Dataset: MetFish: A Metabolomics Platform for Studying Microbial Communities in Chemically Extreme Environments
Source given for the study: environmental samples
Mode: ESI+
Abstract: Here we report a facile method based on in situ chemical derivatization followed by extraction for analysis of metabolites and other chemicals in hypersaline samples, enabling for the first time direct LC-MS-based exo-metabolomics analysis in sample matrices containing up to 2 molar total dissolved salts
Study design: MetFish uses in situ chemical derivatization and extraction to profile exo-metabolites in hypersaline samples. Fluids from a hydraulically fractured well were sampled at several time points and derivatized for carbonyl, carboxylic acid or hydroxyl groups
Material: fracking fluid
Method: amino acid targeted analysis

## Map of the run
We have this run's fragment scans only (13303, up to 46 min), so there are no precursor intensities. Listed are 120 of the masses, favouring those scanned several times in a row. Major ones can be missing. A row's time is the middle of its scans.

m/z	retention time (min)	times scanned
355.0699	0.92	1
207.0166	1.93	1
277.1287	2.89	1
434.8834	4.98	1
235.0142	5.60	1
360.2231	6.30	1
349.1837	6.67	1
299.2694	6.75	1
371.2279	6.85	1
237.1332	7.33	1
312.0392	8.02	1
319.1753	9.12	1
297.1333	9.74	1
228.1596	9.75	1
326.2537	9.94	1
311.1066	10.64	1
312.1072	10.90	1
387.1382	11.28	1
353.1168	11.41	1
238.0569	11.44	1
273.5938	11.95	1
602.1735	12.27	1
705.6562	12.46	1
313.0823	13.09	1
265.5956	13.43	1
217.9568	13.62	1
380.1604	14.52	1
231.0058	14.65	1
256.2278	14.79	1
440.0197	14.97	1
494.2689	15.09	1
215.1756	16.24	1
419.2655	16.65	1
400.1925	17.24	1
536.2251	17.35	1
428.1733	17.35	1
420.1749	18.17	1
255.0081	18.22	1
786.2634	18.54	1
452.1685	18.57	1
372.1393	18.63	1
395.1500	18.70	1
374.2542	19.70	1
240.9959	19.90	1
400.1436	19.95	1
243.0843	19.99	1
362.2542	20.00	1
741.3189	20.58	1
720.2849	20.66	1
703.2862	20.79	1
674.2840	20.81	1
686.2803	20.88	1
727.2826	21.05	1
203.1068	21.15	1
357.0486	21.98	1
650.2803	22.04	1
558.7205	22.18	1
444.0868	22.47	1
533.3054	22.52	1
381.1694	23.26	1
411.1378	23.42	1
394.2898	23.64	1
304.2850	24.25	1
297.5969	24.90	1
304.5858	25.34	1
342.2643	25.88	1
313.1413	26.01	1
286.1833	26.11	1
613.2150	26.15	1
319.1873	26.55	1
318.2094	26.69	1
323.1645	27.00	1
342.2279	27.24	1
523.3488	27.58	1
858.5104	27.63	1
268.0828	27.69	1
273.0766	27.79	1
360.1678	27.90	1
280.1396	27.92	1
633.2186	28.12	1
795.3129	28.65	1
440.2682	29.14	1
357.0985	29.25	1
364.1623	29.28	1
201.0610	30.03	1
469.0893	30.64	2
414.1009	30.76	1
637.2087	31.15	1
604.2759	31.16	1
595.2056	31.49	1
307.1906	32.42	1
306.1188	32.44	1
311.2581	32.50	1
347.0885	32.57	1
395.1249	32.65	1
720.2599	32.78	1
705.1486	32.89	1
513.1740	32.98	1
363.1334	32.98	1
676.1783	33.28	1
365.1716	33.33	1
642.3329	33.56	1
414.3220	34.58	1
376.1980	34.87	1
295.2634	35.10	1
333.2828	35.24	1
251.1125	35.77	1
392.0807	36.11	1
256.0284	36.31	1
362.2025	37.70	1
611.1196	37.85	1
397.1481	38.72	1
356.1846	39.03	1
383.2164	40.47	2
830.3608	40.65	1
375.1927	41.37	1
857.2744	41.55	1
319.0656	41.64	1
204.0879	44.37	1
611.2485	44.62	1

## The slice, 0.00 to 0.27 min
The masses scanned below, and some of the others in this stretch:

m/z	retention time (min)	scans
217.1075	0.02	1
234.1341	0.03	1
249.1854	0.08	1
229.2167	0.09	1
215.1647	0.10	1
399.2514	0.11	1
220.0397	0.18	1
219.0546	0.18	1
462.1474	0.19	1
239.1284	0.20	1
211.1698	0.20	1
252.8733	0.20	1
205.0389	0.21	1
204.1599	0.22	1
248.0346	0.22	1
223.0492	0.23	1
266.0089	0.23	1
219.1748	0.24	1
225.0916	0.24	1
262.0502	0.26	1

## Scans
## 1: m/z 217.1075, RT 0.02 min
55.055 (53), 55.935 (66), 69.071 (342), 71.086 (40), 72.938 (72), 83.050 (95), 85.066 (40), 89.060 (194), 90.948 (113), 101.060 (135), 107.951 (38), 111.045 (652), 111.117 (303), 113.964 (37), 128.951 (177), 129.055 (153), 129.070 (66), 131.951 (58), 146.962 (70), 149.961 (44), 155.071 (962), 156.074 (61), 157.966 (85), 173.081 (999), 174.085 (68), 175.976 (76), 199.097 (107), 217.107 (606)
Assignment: The ion is C10H17O5+.
Fragment ions: 217.107 C10H17O5+ (precursor); 199.097 C10H15O4+; 173.081 C8H13O4+; 155.071 C8H11O3+; 129.055 C6H9O3+; 111.117 C8H15+; 111.045 C6H7O2+; 101.060 C5H9O2+; 89.060 C4H9O2+; 83.050 C5H7O+; 69.071 C5H9+; 55.055 C4H7+

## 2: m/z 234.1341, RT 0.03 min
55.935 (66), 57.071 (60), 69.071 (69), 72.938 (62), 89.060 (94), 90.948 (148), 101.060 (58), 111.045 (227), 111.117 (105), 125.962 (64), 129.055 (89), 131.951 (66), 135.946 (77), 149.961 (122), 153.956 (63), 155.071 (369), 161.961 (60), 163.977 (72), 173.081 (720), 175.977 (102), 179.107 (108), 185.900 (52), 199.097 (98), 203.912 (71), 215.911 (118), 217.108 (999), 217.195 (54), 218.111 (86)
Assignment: The ion is C10H20NO5+.
Fragment ions: 217.108 C10H17O5+; 199.097 C10H15O4+; 173.081 C8H13O4+; 155.071 C8H11O3+; 129.055 C6H9O3+; 111.117 C8H15+; 111.045 C6H7O2+; 101.060 C5H9O2+; 89.060 C4H9O2+; 69.071 C5H9+; 57.071 C4H9+

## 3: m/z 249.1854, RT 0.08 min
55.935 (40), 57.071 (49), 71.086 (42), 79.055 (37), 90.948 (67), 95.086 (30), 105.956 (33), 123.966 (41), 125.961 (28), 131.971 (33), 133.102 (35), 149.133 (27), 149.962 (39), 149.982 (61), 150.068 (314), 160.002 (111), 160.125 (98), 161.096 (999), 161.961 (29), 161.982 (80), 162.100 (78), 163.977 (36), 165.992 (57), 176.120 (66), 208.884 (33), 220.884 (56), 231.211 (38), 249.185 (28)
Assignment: Ion C16H25O2+, likely [M+H]+ of C16H24O2; structure open.
Fragment ions: 249.185 C16H25O2+ (precursor); 161.096 C11H13O+; 150.068 C9H10O2+•; 71.086 C5H11+; 57.071 C4H9+

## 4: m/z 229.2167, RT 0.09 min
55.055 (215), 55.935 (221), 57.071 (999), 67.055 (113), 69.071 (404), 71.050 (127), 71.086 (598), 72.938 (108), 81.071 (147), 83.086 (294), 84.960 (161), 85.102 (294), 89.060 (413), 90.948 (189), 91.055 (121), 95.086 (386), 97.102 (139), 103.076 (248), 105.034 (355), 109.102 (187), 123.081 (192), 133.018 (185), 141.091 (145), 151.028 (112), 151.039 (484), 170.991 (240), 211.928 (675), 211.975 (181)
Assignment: Ion C14H29O2+, likely [M+H]+ of C14H28O2; structure open.
Fragment ions: 109.102 C8H13+; 103.076 C5H11O2+; 97.102 C7H13+; 95.086 C7H11+; 85.102 C6H13+; 83.086 C6H11+; 81.071 C6H9+; 71.086 C5H11+; 71.050 C4H7O+; 69.071 C5H9+; 67.055 C5H7+; 57.071 C4H9+; 55.055 C4H7+

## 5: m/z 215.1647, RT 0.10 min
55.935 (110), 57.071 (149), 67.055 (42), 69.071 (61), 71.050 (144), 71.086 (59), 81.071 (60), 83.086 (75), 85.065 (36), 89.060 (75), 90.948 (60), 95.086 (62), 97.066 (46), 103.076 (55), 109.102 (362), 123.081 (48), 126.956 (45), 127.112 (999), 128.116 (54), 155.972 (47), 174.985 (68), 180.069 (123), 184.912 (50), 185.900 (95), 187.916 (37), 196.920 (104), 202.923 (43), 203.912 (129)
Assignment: Ion C12H23O3+, likely [M+H]+ of C12H22O3; structure open.
Fragment ions: 127.112 C8H15O+; 109.102 C8H13+; 103.076 C5H11O2+; 97.066 C6H9O+; 95.086 C7H11+; 83.086 C6H11+; 81.071 C6H9+; 71.086 C5H11+; 71.050 C4H7O+; 69.071 C5H9+; 67.055 C5H7+; 57.071 C4H9+

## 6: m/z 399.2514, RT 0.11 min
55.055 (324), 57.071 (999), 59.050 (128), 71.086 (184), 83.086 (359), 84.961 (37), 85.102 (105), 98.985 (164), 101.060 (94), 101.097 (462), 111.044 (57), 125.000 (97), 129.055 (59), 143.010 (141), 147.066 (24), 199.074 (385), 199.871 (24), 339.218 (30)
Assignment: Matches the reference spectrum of Tri(butoxyethyl)phosphate. Formula C18H39O7P, ion [M+H]+, structure CCCCOCCOP(=O)(OCCOCCCC)OCCOCCCC.
Fragment ions: 199.074 C6H16O5P+; 143.010 C2H8O5P+; 125.000 C2H6O4P+; 101.097 C6H13O+ (*CCOCCCC); 98.985 H4O4P+; 83.086 C6H11+; 59.050 C3H7O+; 57.071 C4H9+ (*CCCC); 55.055 C4H7+

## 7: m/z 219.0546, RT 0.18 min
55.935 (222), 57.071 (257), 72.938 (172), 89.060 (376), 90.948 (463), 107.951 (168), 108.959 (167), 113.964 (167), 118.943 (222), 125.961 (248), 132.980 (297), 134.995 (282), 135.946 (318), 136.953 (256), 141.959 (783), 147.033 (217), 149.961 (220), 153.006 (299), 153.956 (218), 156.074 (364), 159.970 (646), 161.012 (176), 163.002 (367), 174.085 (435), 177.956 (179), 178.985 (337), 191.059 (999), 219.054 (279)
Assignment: Likely metal adduct ion.

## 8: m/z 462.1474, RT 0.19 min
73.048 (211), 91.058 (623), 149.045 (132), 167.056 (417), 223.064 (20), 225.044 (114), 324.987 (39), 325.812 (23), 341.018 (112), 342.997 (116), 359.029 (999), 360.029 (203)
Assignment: Likely siloxane background ion.

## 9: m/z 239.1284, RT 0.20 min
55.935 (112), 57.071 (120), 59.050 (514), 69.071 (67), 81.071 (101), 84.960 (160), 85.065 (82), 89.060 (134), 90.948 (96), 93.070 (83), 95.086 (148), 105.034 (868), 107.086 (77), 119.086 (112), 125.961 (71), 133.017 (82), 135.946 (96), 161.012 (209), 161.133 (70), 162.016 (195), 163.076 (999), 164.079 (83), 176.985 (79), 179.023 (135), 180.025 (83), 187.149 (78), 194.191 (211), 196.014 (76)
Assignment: The ion is C13H19O4+. Class: Benzene and substituted derivatives.
Fragment ions: 163.076 C10H11O2+; 161.133 C12H17+; 119.086 C9H11+; 107.086 C8H11+; 105.034 C7H5O+; 95.086 C7H11+; 93.070 C7H9+; 89.060 C4H9O2+; 85.065 C5H9O+; 81.071 C6H9+; 69.071 C5H9+; 59.050 C3H7O+; 57.071 C4H9+

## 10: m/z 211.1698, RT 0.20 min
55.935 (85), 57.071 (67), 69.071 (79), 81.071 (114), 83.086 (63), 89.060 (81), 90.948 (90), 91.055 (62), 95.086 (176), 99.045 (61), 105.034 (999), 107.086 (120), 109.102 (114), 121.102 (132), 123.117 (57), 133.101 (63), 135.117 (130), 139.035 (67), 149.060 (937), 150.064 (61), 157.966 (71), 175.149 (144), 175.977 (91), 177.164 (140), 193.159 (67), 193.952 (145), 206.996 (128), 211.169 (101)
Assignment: The ion is C13H23O2+.

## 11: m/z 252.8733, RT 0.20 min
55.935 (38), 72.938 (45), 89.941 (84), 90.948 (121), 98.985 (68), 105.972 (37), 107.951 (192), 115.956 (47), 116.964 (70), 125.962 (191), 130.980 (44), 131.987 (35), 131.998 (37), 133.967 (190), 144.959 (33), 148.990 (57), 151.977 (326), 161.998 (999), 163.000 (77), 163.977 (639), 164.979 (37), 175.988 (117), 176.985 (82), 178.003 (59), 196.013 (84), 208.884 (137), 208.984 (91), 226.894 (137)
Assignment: Likely inorganic or metal-containing ion.

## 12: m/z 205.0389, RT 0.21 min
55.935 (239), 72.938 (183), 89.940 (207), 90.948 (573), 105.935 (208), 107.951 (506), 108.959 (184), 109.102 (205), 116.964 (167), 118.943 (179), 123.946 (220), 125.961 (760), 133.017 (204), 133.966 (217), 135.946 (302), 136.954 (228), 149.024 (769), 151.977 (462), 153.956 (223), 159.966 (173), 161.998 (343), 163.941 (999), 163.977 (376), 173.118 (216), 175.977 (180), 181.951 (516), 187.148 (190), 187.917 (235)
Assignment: Likely inorganic or metal-containing ion.

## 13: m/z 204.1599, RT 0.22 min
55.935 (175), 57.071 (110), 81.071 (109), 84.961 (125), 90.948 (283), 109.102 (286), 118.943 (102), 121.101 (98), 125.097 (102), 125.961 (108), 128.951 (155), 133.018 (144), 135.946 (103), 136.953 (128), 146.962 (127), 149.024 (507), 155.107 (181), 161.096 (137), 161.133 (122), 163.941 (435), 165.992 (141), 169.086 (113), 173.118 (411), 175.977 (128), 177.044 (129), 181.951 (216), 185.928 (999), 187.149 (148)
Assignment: Ion C10H22NO3+, likely [M+NH4]+ of C10H18O3; structure open.

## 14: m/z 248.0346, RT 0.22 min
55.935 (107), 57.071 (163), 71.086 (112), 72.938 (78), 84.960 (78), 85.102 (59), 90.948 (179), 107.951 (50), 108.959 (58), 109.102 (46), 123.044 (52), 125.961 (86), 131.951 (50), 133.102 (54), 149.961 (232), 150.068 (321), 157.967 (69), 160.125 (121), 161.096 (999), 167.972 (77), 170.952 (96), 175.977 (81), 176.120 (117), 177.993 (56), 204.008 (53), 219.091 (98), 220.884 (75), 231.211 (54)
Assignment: Low-mass fragments fit 57.071 C4H9+. Formula: undetermined. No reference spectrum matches.

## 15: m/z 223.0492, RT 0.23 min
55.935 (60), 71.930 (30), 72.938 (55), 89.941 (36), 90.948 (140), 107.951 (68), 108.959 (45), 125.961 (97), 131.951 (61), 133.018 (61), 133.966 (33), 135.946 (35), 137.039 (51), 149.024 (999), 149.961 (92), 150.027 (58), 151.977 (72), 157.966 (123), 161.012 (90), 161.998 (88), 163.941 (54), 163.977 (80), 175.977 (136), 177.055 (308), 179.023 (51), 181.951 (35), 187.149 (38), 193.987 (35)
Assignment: Likely calcium adduct ion: CaC7H14NO3Na+.

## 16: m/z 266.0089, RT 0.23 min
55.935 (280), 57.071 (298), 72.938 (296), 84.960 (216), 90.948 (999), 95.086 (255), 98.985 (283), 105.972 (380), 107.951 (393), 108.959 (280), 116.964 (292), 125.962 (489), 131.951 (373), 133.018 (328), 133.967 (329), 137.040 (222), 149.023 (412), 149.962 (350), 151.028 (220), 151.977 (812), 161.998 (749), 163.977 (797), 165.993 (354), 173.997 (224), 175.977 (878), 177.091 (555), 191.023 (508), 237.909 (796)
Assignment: Likely inorganic or metal-containing ion.

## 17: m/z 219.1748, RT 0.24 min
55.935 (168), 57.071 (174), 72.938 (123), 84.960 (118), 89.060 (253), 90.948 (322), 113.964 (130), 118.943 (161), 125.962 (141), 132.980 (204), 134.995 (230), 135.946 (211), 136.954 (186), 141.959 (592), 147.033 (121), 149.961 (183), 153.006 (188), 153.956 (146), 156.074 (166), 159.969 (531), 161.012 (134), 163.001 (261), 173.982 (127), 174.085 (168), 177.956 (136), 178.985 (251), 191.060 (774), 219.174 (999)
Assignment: Ion formula probably C15H23O+. This spectrum alone may not be enough to confirm it. Much of the strong signal is not assigned to this ion.

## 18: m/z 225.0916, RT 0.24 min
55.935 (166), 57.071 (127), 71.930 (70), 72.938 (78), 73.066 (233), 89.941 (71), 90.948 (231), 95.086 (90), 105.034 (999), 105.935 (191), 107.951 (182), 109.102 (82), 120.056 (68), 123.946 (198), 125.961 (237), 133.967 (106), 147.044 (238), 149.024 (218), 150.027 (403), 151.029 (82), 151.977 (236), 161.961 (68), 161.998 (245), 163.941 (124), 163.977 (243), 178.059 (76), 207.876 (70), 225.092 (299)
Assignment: Ion C15H13O2+, likely [M+H]+ of C15H12O2; structure open. Much of the strong signal is not assigned to this ion.

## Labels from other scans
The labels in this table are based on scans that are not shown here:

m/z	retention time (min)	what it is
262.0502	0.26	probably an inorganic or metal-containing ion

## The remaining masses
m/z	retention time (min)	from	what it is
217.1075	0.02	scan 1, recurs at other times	C10H17O5+ (perhaps background, or a peak's tail)
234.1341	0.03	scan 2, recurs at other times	C10H20NO5+ (perhaps background, or a peak's tail)
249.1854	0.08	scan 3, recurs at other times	probably C16H24O2 [M+H]+ (perhaps background, or a peak's tail)
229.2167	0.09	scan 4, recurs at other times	probably C14H28O2 [M+H]+ (perhaps background, or a peak's tail)
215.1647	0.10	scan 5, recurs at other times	probably C12H22O3 [M+H]+ (perhaps background, or a peak's tail)
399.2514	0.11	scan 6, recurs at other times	putatively Tri(butoxyethyl)phosphate, C18H39O7P [M+H]+, usually a lab contaminant (perhaps background, or a peak's tail)
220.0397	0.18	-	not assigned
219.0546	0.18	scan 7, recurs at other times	probably a metal adduct ion (perhaps background, or a peak's tail)
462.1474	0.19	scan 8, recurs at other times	probably a siloxane background ion (perhaps background, or a peak's tail)
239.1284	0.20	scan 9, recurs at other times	C13H19O4+ (perhaps background, or a peak's tail)
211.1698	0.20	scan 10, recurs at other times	probably C13H23O2+ (perhaps background, or a peak's tail)
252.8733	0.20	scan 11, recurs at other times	probably an inorganic or metal-containing ion (perhaps background, or a peak's tail)
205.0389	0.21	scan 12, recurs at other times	probably an inorganic or metal-containing ion (perhaps background, or a peak's tail)
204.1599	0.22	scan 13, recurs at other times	probably C10H18O3 [M+NH4]+ (perhaps background, or a peak's tail)
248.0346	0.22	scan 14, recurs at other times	not assigned (perhaps background, or a peak's tail)
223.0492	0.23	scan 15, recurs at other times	probably a calcium adduct ion (perhaps background, or a peak's tail)
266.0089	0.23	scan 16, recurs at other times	probably an inorganic or metal-containing ion (perhaps background, or a peak's tail)
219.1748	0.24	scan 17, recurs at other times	tentatively C15H23O+ (the spectrum may be mixed) (perhaps background, or a peak's tail)
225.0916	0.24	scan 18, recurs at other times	probably C15H12O2 [M+H]+ (the spectrum may be mixed) (perhaps background, or a peak's tail)